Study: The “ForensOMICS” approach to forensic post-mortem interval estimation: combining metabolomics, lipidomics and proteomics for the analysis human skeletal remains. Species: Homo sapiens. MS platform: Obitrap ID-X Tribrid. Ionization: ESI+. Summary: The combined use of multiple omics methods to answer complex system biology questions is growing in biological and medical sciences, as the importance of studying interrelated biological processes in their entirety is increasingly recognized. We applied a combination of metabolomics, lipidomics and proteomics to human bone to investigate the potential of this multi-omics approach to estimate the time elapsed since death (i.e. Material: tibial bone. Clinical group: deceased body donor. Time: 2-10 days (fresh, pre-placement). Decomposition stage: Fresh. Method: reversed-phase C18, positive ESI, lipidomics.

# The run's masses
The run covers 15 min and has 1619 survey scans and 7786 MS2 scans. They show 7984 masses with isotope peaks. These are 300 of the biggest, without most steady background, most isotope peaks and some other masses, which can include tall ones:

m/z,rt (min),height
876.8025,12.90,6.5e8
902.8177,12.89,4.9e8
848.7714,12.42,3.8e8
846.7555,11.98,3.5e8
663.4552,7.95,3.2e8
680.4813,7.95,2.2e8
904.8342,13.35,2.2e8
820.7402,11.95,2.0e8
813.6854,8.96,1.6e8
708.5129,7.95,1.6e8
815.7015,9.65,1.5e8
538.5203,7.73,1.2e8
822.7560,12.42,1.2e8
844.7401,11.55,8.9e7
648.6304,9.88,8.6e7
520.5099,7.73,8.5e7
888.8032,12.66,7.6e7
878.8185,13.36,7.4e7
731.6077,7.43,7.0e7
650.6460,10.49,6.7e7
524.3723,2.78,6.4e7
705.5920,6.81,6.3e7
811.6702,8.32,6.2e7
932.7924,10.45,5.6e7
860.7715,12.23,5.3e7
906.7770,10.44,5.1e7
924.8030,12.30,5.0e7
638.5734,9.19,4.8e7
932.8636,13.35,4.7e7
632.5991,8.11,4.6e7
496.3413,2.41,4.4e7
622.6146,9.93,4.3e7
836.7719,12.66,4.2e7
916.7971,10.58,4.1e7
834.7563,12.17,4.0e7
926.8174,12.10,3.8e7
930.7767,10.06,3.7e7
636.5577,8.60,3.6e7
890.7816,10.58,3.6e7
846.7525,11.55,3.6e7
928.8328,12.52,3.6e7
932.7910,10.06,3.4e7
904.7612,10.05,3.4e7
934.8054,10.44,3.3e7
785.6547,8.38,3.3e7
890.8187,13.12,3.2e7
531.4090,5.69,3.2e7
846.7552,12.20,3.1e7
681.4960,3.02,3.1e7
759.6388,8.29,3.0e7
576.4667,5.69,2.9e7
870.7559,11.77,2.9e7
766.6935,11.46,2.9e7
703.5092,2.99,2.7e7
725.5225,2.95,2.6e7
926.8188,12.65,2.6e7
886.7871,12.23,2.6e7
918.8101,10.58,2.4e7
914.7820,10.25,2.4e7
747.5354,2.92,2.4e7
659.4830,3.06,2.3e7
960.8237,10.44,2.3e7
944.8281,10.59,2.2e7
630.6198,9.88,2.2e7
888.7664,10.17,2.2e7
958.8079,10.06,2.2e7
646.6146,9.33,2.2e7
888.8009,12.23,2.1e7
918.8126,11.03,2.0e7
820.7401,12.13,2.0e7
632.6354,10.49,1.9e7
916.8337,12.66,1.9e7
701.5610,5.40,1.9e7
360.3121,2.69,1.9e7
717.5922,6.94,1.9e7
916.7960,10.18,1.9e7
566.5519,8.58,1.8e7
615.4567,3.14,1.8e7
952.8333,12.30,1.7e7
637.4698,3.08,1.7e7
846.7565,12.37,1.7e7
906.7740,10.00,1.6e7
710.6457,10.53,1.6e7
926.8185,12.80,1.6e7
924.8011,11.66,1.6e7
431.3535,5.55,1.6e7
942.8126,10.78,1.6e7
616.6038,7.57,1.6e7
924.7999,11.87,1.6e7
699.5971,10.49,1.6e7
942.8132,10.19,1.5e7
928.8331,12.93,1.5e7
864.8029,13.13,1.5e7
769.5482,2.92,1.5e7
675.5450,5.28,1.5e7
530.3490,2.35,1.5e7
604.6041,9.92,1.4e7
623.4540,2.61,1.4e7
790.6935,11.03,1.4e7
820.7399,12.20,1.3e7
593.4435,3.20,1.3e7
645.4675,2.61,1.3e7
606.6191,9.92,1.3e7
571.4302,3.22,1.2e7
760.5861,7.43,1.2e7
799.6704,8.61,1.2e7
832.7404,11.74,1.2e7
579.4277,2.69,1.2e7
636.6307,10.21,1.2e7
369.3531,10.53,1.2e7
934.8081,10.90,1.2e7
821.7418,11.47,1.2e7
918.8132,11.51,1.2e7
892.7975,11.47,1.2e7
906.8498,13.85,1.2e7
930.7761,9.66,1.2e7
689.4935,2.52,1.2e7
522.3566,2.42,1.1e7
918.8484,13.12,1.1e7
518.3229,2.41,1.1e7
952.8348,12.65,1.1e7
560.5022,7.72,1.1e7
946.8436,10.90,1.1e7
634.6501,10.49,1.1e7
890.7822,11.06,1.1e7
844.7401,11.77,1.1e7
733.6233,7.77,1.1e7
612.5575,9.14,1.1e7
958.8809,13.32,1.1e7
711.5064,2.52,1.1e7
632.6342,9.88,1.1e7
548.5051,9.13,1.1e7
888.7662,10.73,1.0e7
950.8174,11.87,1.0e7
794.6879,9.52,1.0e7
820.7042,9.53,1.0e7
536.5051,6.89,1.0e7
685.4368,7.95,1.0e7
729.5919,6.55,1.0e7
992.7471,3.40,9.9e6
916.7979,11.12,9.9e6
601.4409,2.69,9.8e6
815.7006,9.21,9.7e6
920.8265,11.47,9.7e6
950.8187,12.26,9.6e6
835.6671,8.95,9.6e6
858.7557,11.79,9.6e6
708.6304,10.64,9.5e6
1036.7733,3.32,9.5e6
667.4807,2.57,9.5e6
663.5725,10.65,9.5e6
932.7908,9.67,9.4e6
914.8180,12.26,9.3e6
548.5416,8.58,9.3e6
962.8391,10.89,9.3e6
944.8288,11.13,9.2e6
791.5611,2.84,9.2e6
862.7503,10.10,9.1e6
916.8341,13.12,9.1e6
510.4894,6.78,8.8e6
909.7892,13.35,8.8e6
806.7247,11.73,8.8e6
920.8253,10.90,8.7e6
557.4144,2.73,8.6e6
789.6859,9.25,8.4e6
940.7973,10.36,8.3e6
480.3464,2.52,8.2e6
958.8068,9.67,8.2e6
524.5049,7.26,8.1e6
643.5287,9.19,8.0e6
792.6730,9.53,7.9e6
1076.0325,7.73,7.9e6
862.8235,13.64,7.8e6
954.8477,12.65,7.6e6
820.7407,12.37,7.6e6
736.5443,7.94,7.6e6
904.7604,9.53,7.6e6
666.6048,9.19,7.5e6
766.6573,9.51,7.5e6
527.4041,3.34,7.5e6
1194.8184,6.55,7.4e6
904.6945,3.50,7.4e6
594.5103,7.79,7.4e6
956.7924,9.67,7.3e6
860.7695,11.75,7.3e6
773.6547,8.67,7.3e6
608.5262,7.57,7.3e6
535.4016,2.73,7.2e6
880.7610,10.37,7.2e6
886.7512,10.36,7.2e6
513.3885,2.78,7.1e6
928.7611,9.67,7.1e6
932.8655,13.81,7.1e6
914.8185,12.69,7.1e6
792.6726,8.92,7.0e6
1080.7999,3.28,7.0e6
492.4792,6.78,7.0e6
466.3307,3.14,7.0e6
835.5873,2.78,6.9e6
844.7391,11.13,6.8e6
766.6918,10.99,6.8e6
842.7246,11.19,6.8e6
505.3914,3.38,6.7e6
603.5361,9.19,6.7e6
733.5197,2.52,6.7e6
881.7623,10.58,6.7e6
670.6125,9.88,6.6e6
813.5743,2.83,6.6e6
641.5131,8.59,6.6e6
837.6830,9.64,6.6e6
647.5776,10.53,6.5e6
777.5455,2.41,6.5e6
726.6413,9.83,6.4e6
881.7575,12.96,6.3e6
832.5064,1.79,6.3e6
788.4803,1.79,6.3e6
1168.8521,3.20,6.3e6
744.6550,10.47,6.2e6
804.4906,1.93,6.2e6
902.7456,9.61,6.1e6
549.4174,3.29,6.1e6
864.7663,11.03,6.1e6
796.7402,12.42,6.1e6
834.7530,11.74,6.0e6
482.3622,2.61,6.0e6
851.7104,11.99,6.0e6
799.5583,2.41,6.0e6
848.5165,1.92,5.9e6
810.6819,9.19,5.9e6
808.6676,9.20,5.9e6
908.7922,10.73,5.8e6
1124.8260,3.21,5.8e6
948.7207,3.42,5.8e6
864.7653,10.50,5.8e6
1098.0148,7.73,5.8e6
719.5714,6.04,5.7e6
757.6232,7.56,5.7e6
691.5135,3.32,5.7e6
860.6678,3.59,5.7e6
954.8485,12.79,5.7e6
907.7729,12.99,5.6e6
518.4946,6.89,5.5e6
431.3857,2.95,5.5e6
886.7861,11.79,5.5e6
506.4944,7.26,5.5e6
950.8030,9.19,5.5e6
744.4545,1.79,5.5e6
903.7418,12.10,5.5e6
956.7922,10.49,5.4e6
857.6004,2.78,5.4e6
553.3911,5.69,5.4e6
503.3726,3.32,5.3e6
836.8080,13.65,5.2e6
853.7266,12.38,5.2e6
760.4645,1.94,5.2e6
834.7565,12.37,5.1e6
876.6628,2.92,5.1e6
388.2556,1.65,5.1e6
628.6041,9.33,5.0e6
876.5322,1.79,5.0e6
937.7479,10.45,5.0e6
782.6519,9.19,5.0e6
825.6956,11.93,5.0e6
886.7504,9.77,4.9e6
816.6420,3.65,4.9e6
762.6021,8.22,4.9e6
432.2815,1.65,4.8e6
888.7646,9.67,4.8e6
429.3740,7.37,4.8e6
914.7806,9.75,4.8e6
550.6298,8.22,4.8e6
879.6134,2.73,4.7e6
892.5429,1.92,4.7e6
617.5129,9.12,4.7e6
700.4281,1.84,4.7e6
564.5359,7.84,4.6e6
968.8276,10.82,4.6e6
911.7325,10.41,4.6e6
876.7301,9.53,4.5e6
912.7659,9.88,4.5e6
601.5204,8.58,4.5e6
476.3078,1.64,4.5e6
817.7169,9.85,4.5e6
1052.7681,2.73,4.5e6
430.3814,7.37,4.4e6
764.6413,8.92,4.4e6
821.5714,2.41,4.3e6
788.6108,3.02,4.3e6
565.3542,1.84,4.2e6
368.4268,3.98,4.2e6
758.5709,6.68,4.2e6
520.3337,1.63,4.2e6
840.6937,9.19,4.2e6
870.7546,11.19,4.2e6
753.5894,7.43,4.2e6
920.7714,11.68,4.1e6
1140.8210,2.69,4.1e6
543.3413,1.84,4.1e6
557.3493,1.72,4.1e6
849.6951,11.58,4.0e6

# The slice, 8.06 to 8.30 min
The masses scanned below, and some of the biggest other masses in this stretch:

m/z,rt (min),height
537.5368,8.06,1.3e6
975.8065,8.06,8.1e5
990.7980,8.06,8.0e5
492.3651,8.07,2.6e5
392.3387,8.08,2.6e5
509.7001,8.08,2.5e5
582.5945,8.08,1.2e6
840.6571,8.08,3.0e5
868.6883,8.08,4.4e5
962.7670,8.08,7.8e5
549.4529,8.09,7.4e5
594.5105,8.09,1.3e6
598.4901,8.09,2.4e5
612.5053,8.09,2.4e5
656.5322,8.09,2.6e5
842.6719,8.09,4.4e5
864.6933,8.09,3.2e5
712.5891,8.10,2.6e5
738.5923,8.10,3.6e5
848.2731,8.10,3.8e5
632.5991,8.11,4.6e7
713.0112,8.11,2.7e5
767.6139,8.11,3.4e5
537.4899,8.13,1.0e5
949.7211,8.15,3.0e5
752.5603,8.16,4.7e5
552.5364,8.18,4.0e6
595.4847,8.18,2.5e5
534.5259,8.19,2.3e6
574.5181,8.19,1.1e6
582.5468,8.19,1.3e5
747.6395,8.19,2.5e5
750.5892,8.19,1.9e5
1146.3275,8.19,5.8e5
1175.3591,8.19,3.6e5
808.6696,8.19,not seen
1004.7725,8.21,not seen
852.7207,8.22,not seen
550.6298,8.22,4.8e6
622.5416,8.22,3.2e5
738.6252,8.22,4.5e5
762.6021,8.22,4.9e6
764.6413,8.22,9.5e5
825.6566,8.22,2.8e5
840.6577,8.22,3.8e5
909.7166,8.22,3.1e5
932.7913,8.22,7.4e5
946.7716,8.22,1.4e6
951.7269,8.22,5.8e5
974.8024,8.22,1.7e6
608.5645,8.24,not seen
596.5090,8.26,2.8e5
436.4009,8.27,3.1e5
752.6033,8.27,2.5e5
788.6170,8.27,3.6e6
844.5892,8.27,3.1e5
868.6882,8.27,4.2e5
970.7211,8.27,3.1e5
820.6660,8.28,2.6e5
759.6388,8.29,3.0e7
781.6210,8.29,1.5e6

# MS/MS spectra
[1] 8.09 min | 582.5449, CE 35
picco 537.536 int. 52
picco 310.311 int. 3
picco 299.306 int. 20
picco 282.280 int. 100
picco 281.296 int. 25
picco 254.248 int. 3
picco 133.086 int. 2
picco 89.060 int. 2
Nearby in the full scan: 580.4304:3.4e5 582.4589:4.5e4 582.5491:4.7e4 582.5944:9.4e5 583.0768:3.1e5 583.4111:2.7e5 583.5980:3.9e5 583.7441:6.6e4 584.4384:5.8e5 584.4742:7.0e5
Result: Best ion formula, uncertain: C36H72NO4+. The spectrum may be mixed.
Fragment ions: m/z 282.280 C18H36NO+

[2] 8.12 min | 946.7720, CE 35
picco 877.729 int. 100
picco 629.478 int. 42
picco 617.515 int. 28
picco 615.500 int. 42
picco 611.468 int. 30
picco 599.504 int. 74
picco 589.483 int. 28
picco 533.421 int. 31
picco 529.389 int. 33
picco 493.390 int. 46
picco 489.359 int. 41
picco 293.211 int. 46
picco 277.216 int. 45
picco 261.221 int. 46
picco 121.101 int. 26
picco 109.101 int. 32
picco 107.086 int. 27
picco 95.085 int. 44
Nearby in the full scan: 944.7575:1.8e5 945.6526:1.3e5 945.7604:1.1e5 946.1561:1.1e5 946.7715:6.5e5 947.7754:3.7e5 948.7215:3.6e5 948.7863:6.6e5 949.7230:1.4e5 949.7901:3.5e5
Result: Best ion formula, uncertain: C57H104NO9+.
Fragment ions: m/z 629.478 C39H65O6+; m/z 617.515 C39H69O5+; m/z 615.500 C39H67O5+; m/z 599.504 C39H67O4+; m/z 589.483 C37H65O5+; m/z 533.421 C33H57O5+; m/z 529.389 C33H53O5+; m/z 493.390 C30H53O5+; m/z 489.359 C30H49O5+; m/z 293.211 C18H29O3+; m/z 277.216 C18H29O2+; m/z 261.221 C18H29O+; m/z 121.101 C9H13+; m/z 109.101 C8H13+; m/z 107.086 C8H11+; m/z 95.085 C7H11+

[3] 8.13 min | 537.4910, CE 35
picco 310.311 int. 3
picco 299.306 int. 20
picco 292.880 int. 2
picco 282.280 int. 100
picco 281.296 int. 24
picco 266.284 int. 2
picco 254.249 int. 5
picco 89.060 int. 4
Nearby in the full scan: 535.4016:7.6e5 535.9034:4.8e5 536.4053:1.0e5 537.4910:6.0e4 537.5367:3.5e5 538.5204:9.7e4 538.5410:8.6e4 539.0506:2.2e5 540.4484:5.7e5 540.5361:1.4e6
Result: Best ion formula, uncertain: C34H65O4+. A better scan would help confirm this. Much of the strong signal is not assigned to this ion. The spectrum may be mixed.

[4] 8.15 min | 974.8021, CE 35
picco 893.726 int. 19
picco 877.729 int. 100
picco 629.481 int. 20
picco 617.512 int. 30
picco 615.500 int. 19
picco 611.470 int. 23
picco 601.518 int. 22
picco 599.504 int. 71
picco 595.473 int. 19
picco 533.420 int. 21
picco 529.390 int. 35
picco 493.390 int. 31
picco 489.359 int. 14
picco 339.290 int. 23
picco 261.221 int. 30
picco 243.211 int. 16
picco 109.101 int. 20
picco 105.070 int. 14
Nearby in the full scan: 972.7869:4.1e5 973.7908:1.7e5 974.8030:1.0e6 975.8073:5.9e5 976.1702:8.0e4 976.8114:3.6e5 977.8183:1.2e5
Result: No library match. No confident formula. Low-mass fragments fit 109.101 C8H13+, 105.070 C8H9+.

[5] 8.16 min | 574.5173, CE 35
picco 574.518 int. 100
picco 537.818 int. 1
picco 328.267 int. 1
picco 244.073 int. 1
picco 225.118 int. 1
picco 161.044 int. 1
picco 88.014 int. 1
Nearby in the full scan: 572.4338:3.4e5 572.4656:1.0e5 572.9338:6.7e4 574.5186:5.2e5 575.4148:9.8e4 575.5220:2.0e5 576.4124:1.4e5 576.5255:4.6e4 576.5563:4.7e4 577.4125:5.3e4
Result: Ion formula C35H69NNaO3+; adduct and structure open. This ion alone may not settle the call.

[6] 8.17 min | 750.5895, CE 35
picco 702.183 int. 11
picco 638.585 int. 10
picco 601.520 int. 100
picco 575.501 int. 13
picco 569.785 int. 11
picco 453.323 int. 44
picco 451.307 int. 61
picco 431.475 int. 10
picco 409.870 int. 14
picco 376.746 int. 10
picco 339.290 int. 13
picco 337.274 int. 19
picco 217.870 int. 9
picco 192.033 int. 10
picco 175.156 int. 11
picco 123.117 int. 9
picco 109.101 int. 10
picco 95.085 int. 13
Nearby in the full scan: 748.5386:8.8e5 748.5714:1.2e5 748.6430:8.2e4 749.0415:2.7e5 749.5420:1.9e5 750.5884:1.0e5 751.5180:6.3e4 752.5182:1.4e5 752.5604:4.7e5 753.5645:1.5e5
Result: Best ion formula, uncertain: C44H80NO8+.
Fragment ions: m/z 601.520 C39H69O4+; m/z 453.323 C26H45O6+; m/z 451.307 C26H43O6+; m/z 339.290 C21H39O3+; m/z 337.274 C21H37O3+; m/z 123.117 C9H15+; m/z 109.101 C8H13+; m/z 95.085 C7H11+

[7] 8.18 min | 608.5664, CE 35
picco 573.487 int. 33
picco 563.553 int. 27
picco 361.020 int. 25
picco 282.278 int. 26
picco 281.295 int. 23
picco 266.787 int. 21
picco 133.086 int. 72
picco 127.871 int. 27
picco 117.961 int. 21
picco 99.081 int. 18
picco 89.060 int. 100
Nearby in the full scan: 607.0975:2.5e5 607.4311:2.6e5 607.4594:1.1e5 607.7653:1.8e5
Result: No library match. No confident formula. Low-mass fragments fit 99.081 C6H11O+, 89.060 C4H9O2+.

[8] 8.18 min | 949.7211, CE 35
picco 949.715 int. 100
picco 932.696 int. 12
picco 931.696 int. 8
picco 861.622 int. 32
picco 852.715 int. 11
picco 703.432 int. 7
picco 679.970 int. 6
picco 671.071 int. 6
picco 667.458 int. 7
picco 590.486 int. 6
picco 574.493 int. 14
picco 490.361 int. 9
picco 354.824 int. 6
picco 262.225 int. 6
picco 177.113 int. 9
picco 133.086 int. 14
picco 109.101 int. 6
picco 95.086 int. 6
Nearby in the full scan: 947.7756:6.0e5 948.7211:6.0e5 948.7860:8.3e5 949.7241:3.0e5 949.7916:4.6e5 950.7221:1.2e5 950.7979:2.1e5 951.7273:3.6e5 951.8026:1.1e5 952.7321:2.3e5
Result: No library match. No confident formula. Low-mass fragments fit 109.101 C8H13+, 95.086 C7H11+. The spectrum may be mixed.

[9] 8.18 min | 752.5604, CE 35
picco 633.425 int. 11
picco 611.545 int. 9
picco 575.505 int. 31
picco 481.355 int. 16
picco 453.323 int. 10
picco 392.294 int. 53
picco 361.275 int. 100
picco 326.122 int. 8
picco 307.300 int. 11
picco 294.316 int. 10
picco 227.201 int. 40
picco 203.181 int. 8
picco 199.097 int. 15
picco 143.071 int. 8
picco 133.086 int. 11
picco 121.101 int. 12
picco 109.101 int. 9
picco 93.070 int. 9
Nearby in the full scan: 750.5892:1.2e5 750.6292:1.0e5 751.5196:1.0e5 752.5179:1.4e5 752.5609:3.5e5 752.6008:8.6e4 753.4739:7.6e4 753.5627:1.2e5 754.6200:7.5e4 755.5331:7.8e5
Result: A weak lead: PE O-38:5, C43H78NO7P, [M+H]+.
Fragment ions: m/z 575.505 C37H67O4+; m/z 361.275 C23H37O3+; m/z 307.300 C21H39O+; m/z 294.316 C20H40N+; m/z 227.201 C14H27O2+; m/z 199.097 C10H15O4+; m/z 143.071 C7H11O3+; m/z 121.101 C9H13+; m/z 109.101 C8H13+; m/z 93.070 C7H9+

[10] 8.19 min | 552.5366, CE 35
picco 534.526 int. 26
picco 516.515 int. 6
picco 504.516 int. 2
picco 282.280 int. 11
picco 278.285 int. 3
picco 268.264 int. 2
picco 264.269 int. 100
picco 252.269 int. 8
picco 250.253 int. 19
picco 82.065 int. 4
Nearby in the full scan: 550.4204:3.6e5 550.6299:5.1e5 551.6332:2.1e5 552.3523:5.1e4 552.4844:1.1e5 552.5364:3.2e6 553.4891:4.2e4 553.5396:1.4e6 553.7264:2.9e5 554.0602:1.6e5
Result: Cer 18:1;O2/17:0, C35H69NO3, [M+H]+; ceramide by its class-specific fragments. Double-bond positions are not determined.
Fragment ions: m/z 534.526 C35H68NO2+ loss of H2O; m/z 516.515 C35H66NO+ loss of 2 H2O; m/z 282.280 C18H36NO+; m/z 264.269 C18H34N+; m/z 252.269 C17H34N+; m/z 250.253 C17H32N+

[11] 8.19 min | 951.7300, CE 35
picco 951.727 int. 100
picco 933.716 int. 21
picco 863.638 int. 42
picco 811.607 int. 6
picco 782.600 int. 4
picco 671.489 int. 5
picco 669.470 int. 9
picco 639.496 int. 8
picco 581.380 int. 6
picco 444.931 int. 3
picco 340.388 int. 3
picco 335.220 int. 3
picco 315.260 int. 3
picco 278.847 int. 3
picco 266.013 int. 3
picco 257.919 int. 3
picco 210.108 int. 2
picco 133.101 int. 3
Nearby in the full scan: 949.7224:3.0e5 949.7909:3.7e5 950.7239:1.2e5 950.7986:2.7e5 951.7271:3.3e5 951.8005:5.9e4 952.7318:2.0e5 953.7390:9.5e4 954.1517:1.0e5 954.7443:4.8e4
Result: Best ion formula, uncertain: C57H100NaO9+.
Fragment ions: m/z 951.727 C57H100NaO9+ (precursor); m/z 933.716 C57H98NaO8+ loss of H2O; m/z 863.638 C52H88NaO8+ loss of C5H12O; m/z 671.489 C41H67O7+; m/z 639.496 C39H68NaO5+; m/z 581.380 C34H54NaO6+; m/z 335.220 C18H32NaO4+

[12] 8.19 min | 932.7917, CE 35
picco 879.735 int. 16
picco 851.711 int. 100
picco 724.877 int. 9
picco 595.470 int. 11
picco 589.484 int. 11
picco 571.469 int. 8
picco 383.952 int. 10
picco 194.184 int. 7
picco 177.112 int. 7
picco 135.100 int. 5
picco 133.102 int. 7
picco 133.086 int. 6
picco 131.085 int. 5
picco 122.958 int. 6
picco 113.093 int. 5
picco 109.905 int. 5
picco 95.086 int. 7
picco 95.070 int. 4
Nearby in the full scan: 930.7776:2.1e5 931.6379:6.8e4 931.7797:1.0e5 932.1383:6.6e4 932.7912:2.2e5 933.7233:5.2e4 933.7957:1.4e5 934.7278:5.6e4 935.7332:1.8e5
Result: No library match. No confident formula. Low-mass fragments fit 131.085 C10H11+, 95.086 C7H11+.

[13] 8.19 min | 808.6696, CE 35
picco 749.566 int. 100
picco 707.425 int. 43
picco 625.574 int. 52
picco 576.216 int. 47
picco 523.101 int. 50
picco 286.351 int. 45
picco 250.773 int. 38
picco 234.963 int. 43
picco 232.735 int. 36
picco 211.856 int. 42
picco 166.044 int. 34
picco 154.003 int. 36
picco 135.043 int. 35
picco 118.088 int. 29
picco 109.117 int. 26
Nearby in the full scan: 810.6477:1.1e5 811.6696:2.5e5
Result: Best ion formula, uncertain: C48H90NO8+. A better scan would help confirm this. Much of the strong signal is not assigned to this ion.

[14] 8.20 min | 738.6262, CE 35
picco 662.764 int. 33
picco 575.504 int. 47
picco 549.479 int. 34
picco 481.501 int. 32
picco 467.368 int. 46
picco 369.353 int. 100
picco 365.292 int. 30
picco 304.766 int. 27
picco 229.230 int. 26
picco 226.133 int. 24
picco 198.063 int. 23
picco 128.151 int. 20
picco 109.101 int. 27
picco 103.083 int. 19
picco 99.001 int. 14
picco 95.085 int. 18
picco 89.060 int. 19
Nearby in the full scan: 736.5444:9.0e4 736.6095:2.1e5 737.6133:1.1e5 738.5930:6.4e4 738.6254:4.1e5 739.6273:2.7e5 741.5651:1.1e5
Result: Best ion formula, uncertain: C44H84NO7+. A better scan would help confirm this.

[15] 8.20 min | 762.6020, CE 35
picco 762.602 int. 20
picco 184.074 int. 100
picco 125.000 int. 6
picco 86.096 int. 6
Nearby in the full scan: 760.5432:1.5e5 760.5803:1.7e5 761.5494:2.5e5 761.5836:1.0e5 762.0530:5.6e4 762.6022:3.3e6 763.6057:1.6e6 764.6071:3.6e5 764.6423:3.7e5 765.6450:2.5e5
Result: [M+H]+ of PC 34:0, C42H84NO8P.
Fragment ions: m/z 762.602 C42H85NO8P+ (precursor); m/z 184.074 C5H15NO4P+; m/z 125.000 C2H6O4P+; m/z 86.096 C5H12N+

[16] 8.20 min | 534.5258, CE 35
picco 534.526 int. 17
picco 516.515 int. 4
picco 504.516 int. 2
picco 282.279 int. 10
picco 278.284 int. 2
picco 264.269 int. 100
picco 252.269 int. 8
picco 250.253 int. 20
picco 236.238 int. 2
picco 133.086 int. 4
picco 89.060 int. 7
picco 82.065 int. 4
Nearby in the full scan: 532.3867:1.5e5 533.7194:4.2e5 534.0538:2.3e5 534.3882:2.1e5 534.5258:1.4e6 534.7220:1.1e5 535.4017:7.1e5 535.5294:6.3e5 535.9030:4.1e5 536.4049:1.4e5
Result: Comes out with scan 10, and together they fit one molecule, C35H69NO3, as [M+H]+ there and [M+H-H2O]+ here. So this ion is probably C35H68NO2+.
Fragment ions: m/z 534.526 C35H68NO2+ (precursor); m/z 282.279 C18H36NO+; m/z 264.269 C18H34N+; m/z 252.269 C17H34N+; m/z 250.253 C17H32N+; m/z 82.065 C5H8N+

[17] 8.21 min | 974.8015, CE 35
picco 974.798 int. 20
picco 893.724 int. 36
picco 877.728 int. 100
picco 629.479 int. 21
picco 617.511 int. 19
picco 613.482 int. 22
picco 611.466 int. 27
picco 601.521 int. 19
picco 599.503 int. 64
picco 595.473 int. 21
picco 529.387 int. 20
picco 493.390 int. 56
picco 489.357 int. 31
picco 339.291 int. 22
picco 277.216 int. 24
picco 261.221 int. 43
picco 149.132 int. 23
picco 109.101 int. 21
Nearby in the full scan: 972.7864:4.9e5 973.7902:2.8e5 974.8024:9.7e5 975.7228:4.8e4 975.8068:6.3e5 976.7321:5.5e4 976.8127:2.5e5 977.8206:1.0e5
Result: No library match. No confident formula. Low-mass fragments fit 149.132 C11H17+, 109.101 C8H13+.

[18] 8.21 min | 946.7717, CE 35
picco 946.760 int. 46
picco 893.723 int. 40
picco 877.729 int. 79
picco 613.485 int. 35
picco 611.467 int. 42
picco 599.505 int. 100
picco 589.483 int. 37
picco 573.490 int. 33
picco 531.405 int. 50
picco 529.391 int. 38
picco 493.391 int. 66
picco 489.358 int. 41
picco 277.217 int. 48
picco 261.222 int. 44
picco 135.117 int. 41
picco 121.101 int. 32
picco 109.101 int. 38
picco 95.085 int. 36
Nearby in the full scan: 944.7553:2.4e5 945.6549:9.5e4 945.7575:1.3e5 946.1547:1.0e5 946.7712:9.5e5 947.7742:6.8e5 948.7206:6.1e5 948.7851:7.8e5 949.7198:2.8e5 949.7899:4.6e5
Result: Best ion formula, uncertain: C57H104NO9+.
Fragment ions: m/z 946.760 C57H104NO9+ (precursor); m/z 893.723 C57H97O7+ loss of 2 H2O + NH3; m/z 599.505 C39H67O4+; m/z 589.483 C37H65O5+; m/z 573.490 C37H65O4+; m/z 531.405 C33H55O5+; m/z 529.391 C33H53O5+; m/z 493.391 C30H53O5+; m/z 489.358 C30H49O5+; m/z 277.217 C18H29O2+; m/z 261.222 C18H29O+; m/z 135.117 C10H15+; m/z 121.101 C9H13+; m/z 109.101 C8H13+; m/z 95.085 C7H11+

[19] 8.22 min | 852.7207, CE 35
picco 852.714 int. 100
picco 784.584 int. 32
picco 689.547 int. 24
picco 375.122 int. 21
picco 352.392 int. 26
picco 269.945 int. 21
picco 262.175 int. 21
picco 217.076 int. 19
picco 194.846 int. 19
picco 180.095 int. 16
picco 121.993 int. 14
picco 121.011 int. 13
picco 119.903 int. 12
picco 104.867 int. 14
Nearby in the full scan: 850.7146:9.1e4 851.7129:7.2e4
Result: Best ion formula, uncertain: C51H96NO8+. The selected precursor is its M+2 isotope peak.

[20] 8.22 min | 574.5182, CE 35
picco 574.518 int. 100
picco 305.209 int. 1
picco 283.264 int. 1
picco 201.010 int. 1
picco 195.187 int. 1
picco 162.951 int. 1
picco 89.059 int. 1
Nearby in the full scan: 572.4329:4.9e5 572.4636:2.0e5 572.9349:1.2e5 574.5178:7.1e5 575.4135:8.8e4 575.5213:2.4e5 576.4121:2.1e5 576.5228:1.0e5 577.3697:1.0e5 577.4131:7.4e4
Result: Elutes with scan 10, and together they fit one molecule, C35H69NO3, as [M+H]+ there and [M+Na]+ here. A weak lead: Cer 35:1;O2, C35H69NO3, [M+Na]+. This ion alone may not settle the call.
Fragment ions: m/z 574.518 C35H69NNaO3+ (precursor); m/z 305.209 C17H30NaO3+; m/z 283.264 C18H35O2+

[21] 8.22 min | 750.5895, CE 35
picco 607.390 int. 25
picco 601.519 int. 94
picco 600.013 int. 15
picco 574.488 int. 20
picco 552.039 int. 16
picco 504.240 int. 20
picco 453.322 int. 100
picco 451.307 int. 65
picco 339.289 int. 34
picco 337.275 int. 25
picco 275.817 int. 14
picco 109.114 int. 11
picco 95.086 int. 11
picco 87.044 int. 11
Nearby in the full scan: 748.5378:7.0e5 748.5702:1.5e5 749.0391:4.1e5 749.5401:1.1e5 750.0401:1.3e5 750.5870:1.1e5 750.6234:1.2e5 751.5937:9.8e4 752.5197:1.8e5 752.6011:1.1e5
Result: Best ion formula, uncertain: C44H80NO8+. The spectrum may be mixed.
Fragment ions: m/z 601.519 C39H69O4+; m/z 453.322 C26H45O6+; m/z 451.307 C26H43O6+; m/z 339.289 C21H39O3+; m/z 337.275 C21H37O3+; m/z 95.086 C7H11+; m/z 87.044 C4H7O2+

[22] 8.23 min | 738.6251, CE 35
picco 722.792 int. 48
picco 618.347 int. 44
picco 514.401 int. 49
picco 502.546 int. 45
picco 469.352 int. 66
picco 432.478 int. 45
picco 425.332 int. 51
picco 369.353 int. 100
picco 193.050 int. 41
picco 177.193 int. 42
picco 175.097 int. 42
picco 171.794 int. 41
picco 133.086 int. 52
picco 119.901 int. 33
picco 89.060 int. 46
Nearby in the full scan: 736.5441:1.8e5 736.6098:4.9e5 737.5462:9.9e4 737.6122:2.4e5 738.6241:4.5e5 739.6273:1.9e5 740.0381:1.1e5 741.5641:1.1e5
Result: Best ion formula, uncertain: C44H84NO7+.
Fragment ions: m/z 469.352 C27H49O6+; m/z 369.353 C27H45+; m/z 193.050 C10H9O4+; m/z 175.097 C8H15O4+

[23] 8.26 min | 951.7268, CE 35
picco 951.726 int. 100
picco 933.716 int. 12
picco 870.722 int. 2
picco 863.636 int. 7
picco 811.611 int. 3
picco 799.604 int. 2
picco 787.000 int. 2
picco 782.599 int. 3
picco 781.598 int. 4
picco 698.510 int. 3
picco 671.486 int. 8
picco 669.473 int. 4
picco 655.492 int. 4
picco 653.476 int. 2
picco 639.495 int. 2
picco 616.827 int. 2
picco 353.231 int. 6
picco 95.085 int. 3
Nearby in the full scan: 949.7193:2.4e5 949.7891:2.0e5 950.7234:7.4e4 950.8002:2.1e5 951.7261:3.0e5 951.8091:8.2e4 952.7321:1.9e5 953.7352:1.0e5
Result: Best ion formula, uncertain: C57H100NaO9+.
Fragment ions: m/z 951.726 C57H100NaO9+ (precursor); m/z 933.716 C57H98NaO8+ loss of H2O; m/z 863.636 C52H88NaO8+ loss of C5H12O; m/z 811.611 C50H83O8+; m/z 799.604 C47H84NaO8+; m/z 639.495 C39H68NaO5+; m/z 95.085 C7H11+

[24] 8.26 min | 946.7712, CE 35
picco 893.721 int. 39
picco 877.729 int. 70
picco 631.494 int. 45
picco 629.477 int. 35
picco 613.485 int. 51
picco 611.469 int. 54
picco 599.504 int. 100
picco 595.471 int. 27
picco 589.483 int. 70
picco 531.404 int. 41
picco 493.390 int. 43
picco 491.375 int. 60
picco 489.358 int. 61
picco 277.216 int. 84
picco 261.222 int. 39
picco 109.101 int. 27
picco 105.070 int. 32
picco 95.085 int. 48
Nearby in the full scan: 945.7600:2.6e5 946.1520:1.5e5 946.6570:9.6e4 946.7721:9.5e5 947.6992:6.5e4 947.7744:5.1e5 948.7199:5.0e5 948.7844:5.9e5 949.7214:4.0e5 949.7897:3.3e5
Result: Best ion formula, uncertain: C57H104NO9+.
Fragment ions: m/z 893.721 C57H97O7+ loss of 2 H2O + NH3; m/z 631.494 C39H67O6+; m/z 629.477 C39H65O6+; m/z 613.485 C39H65O5+; m/z 599.504 C39H67O4+; m/z 589.483 C37H65O5+; m/z 531.404 C33H55O5+; m/z 493.390 C30H53O5+; m/z 491.375 C30H51O5+; m/z 489.358 C30H49O5+; m/z 277.216 C18H29O2+; m/z 261.222 C18H29O+; m/z 109.101 C8H13+; m/z 105.070 C8H9+; m/z 95.085 C7H11+

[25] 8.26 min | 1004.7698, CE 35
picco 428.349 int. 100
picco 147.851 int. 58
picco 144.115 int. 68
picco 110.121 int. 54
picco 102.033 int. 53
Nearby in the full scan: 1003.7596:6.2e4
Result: Best ion formula, uncertain: C64H103NNaO6+. This ion alone may not settle the call.
Fragment ions: m/z 428.349 C26H47NNaO2+; m/z 102.033 C7H4N+

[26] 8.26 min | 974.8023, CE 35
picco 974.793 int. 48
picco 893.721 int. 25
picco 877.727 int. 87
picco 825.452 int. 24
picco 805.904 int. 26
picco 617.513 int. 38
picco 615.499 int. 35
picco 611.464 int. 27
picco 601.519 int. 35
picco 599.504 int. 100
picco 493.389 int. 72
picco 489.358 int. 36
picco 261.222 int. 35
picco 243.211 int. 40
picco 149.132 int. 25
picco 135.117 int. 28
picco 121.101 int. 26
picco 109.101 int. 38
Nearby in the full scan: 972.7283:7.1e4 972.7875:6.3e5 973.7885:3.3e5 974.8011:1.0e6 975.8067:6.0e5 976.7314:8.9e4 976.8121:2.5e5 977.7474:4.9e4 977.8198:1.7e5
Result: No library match. No confident formula. Low-mass fragments fit 149.132 C11H17+, 135.117 C10H15+, 121.101 C9H13+, 109.101 C8H13+.

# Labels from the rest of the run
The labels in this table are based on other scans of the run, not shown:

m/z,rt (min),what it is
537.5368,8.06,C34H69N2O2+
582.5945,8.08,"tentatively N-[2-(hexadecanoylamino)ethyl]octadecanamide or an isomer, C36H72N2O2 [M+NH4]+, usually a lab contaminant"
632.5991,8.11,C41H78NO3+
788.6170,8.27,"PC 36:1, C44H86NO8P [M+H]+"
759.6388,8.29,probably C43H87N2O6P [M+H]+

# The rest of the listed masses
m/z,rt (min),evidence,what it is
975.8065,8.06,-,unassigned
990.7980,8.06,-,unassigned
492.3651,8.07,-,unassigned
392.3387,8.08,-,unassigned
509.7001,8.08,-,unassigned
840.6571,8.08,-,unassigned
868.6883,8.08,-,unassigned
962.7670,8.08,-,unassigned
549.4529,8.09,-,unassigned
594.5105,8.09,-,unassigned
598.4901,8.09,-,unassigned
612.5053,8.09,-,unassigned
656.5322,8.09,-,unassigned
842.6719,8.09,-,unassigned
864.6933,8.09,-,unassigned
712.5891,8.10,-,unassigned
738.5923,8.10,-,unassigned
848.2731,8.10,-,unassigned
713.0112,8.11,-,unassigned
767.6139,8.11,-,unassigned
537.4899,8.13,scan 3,tentatively C34H65O4+ (the spectrum may be mixed)
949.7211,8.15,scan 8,unassigned
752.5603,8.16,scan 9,"tentatively PE O-38:5, C43H78NO7P [M+H]+"
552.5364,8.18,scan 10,"Cer 18:1;O2/17:0, C35H69NO3 [M+H]+"
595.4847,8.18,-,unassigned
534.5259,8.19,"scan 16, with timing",probably [M+H-H2O]+ of the molecule that gives 552.5364 (Cer 18:1;O2/17:0)
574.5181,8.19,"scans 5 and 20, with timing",probably [M+Na]+ of the molecule that gives 552.5364 (Cer 18:1;O2/17:0)
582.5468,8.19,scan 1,tentatively C36H72NO4+ (the spectrum may be mixed)
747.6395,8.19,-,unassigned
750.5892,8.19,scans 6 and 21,tentatively C44H80NO8+
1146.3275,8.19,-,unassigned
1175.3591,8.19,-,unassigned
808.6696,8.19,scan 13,"tentatively C48H90NO8+ (the spectrum may be mixed) (not in the survey scan, so doubtful)"
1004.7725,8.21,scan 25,"tentatively C64H103NNaO6+ (not in the survey scan, so doubtful)"
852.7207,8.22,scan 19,"perhaps an isotope peak of C51H96NO8+ (not in the survey scan, so doubtful)"
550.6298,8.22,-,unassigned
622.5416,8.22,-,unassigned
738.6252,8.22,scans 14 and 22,tentatively C44H84NO7+
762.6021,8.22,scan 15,"PC 34:0, C42H84NO8P [M+H]+"
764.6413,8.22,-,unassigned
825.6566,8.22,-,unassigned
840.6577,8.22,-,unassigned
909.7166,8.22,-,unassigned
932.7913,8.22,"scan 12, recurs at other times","unassigned (perhaps background, or a peak's tail)"
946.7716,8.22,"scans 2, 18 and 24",tentatively C57H104NO9+
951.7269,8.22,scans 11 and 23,tentatively C57H100NaO9+
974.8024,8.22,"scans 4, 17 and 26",unassigned
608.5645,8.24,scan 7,unassigned
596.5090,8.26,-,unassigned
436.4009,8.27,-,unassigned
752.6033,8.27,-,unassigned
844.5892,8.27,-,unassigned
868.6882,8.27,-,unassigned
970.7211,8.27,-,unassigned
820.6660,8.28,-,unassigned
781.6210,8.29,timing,probably [M+Na]+ of the molecule that gives 759.6388 (C43H87N2O6P)

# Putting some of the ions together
- At 8.18 min, 3 masses probably come from one molecule, Cer 18:1;O2/17:0 (C35H69NO3): 552.5364 [M+H]+, 574.5181 [M+Na]+ and 534.5259 [M+H-H2O]+.
- At 8.29 min, 2 masses probably come from one molecule, C43H87N2O6P: 759.6388 [M+H]+ and 781.6210 [M+Na]+.